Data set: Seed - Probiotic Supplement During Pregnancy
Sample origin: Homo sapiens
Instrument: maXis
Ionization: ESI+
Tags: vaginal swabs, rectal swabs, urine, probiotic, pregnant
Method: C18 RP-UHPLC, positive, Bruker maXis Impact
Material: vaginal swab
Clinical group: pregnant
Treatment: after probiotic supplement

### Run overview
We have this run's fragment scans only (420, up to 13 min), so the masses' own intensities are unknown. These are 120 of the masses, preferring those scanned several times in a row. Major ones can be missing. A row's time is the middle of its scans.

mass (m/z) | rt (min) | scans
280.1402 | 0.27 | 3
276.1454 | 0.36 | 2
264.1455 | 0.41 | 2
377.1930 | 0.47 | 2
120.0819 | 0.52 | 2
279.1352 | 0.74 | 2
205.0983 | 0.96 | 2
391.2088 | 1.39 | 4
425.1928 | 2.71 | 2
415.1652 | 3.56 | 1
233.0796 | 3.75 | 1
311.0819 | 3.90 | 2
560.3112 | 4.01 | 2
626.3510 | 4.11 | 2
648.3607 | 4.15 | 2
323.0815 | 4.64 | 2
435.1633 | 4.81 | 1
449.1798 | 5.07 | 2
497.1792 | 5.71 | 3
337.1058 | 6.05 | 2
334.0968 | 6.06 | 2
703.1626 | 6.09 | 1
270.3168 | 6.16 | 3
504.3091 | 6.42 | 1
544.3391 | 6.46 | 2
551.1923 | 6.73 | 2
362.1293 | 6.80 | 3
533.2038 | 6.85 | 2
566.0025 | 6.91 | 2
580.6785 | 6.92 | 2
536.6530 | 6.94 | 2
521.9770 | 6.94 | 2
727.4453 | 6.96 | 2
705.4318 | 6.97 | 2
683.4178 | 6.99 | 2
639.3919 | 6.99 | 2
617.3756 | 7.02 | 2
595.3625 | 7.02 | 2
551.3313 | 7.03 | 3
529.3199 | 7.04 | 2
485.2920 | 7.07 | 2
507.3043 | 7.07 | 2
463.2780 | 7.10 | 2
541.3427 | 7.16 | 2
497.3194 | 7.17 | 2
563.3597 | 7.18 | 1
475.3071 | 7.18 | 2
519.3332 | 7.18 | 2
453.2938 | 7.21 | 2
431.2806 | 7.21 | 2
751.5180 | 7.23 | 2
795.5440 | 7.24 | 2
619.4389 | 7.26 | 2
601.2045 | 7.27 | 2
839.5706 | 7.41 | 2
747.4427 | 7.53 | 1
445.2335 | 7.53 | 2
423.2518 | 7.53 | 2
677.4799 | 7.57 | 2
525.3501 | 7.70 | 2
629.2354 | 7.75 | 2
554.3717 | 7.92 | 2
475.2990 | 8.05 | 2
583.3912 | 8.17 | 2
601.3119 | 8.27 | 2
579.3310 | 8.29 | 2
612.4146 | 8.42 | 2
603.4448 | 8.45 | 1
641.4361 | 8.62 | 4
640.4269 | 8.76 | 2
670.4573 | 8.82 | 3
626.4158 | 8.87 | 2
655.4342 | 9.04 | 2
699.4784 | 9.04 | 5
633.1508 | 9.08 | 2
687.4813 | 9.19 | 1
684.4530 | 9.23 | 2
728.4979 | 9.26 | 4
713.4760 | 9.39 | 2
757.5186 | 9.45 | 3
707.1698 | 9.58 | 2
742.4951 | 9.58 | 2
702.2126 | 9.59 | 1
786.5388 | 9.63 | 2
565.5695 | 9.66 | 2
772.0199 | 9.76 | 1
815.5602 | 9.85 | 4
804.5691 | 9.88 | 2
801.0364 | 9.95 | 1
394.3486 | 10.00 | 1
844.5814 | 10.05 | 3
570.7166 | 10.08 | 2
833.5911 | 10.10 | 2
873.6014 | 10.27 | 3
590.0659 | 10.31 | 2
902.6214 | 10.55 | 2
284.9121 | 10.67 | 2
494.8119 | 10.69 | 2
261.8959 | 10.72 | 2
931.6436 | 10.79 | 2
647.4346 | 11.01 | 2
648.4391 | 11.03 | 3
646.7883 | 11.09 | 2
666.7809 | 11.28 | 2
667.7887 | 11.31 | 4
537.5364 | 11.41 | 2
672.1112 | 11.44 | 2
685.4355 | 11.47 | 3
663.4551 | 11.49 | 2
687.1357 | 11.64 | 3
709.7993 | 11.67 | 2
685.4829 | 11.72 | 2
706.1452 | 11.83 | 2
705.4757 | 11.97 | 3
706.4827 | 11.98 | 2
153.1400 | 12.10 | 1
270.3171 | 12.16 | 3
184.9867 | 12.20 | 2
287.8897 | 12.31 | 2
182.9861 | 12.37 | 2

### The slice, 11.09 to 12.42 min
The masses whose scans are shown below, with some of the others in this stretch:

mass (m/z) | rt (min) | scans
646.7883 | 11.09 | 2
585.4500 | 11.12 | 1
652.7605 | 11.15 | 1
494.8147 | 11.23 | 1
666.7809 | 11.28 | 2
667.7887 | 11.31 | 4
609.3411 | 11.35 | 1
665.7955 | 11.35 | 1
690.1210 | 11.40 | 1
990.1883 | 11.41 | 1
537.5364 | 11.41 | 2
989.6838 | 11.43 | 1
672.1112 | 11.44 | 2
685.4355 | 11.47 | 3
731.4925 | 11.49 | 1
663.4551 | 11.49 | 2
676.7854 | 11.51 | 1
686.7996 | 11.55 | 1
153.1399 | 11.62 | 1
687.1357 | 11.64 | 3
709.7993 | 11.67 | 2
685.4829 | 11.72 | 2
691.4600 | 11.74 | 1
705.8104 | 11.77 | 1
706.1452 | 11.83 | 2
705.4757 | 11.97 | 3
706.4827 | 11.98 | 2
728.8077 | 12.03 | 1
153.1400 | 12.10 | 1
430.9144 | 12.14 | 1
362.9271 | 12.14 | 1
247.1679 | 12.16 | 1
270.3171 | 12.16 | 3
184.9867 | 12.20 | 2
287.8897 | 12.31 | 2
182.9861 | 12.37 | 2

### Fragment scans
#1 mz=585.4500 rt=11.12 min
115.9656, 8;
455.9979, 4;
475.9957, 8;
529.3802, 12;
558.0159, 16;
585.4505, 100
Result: Ion formula C35H62NaO5+; adduct and structure open. This ion alone may not settle the call.

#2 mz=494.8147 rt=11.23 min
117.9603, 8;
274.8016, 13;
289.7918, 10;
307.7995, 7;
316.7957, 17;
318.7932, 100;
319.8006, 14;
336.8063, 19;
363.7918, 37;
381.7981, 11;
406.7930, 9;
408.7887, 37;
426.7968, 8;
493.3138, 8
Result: Likely inorganic or metal-containing ion.

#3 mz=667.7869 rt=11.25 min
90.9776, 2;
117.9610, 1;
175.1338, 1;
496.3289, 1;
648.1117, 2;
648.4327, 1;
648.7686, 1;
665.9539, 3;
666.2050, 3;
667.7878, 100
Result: Likely inorganic or metal-containing ion. This scan alone may not settle the call.

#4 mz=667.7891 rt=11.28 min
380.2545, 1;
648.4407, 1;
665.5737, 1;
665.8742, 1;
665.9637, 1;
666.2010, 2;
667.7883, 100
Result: Likely inorganic or metal-containing ion. This scan alone may not settle the call.

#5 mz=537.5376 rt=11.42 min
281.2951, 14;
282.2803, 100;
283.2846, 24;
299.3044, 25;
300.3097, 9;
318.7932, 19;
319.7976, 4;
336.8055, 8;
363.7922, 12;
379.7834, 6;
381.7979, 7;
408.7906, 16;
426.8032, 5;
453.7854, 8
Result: Tentatively N-[2-(hexadecanoylamino)ethyl]hexadecanamide, CCCCCCCCCCCCCCCC(=O)NCCNC(=O)CCCCCCCCCCCCCCC or a related isomer (C34H68N2O2, [M+H]+).
Peak assignments:
- 281.2951 C18H37N2+
- 282.2803 C18H36NO+
- 299.3044 C18H39N2O+

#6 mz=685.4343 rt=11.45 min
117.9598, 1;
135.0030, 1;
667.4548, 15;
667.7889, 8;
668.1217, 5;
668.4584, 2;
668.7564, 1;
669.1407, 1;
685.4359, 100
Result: Ion formula C42H63NaO4P+; adduct and structure open. This ion alone may not settle the call.

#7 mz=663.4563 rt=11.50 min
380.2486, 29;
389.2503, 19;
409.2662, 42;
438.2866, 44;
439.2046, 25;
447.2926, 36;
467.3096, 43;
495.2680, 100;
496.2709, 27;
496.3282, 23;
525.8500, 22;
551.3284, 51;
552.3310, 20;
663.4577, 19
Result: Likely Tris(2,4-di-tert-butylphenyl)phosphate, CC(C)(C)c1ccc(OP(=O)(Oc2ccc(C(C)(C)C)cc2C(C)(C)C)Oc2ccc(C(C)(C)C)cc2C(C)(C)C)c(C(C)(C)C)c1 or a close isomer (C42H63O4P, [M+H]+).

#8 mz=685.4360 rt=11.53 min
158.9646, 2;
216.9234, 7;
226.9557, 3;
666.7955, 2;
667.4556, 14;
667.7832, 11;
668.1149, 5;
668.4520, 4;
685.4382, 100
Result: Elutes with scan 7, and together they fit one molecule, C42H63O4P, as [M+H]+ there and [M+Na]+ here. So this ion is probably C42H63NaO4P+.

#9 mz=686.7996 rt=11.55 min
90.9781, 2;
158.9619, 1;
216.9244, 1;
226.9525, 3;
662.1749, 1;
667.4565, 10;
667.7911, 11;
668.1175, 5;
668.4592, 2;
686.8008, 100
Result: Likely inorganic or metal-containing ion. This scan alone may not settle the call.

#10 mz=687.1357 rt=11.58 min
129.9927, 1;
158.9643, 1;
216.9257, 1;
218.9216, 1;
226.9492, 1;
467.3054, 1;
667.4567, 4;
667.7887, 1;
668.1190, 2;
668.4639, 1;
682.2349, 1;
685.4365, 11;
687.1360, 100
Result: Likely inorganic or metal-containing ion. This scan alone may not settle the call.

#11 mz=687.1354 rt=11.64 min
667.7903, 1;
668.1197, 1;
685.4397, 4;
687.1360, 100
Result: Likely inorganic or metal-containing ion. This scan alone may not settle the call.

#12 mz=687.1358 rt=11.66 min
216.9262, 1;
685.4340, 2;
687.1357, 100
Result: Likely inorganic or metal-containing ion. This scan alone may not settle the call.

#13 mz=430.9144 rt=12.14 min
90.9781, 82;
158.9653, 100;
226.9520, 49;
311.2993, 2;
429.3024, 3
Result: Likely salt cluster ion.

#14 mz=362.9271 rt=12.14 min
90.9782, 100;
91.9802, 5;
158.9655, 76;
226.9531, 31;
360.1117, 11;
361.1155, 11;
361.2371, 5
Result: Likely salt cluster ion.

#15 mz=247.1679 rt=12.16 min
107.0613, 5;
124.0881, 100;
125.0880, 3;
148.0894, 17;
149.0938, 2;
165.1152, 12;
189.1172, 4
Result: Best ion formula, uncertain: C12H19N6+.
Peak assignments:
- 107.0613 C6H7N2+
- 124.0881 C6H10N3+
- 148.0894 C8H10N3+ (loss of C4H9N3)
- 165.1152 C8H13N4+ (loss of C4H6N2)

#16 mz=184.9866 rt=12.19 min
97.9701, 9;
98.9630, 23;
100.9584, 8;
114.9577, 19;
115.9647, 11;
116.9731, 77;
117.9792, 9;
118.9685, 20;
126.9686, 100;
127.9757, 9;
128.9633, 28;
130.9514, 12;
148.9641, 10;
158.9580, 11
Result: Likely inorganic or metal-containing ion.

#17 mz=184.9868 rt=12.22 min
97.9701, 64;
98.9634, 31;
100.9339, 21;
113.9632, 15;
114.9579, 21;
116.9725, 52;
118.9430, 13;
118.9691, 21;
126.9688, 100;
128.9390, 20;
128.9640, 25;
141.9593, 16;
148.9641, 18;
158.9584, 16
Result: Likely inorganic or metal-containing ion.

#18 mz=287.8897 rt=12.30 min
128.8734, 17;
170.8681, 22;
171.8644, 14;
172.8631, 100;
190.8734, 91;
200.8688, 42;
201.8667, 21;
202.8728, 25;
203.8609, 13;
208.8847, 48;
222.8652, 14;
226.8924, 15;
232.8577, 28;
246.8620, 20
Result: Likely inorganic or metal-containing ion.

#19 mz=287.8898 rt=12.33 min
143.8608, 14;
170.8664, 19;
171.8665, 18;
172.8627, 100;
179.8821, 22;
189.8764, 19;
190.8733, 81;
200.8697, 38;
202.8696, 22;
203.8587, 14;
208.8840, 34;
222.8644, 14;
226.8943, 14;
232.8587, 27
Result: Likely inorganic or metal-containing ion.

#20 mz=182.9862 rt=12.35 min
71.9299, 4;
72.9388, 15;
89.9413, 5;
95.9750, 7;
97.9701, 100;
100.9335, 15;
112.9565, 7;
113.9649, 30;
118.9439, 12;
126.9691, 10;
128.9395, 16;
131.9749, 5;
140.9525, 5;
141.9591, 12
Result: Likely inorganic or metal-containing ion.

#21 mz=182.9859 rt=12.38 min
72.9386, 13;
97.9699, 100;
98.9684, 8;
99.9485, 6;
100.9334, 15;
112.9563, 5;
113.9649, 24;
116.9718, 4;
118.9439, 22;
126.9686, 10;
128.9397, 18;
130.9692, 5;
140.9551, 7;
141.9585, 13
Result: Likely inorganic or metal-containing ion.

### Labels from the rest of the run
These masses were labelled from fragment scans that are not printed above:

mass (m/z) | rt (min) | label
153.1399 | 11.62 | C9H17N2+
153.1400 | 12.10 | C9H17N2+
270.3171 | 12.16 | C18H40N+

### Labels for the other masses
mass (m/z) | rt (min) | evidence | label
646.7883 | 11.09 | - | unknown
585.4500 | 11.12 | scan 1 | probably C35H62NaO5+
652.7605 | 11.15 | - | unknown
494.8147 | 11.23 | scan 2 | probably an inorganic or metal-containing ion
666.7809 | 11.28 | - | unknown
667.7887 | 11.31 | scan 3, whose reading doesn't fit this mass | unknown
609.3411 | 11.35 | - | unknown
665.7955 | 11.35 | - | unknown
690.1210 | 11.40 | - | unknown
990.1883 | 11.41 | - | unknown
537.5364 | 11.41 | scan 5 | tentatively N-[2-(hexadecanoylamino)ethyl]hexadecanamide or an isomer, C34H68N2O2 [M+H]+, usually a lab contaminant
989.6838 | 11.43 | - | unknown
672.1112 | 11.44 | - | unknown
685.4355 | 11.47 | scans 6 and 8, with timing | probably [M+Na]+ of the molecule that gives 663.4551 (likely Tris(2,4-di-tert-butylphenyl)phosphate or an isomer), usually a lab contaminant
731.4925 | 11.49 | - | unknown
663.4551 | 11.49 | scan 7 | likely Tris(2,4-di-tert-butylphenyl)phosphate or an isomer, C42H63O4P [M+H]+, usually a lab contaminant
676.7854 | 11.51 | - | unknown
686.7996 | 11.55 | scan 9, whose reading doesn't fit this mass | unknown
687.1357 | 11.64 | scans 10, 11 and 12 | probably an inorganic or metal-containing ion
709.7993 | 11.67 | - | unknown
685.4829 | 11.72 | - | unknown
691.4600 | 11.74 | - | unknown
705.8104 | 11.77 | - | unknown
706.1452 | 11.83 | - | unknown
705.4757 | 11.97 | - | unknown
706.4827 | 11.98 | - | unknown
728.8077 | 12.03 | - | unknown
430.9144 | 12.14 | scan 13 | probably a salt cluster ion
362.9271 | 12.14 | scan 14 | probably a salt cluster ion
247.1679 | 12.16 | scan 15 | tentatively C12H19N6+
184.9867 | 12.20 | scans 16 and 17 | probably an inorganic or metal-containing ion
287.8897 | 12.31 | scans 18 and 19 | probably an inorganic or metal-containing ion
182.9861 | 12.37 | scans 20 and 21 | probably an inorganic or metal-containing ion

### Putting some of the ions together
- At 11.49 min, 2 masses probably come from one molecule, likely Tris(2,4-di-tert-butylphenyl)phosphate or an isomer (C42H63O4P), usually a lab contaminant: 663.4551 [M+H]+ and 685.4355 [M+Na]+.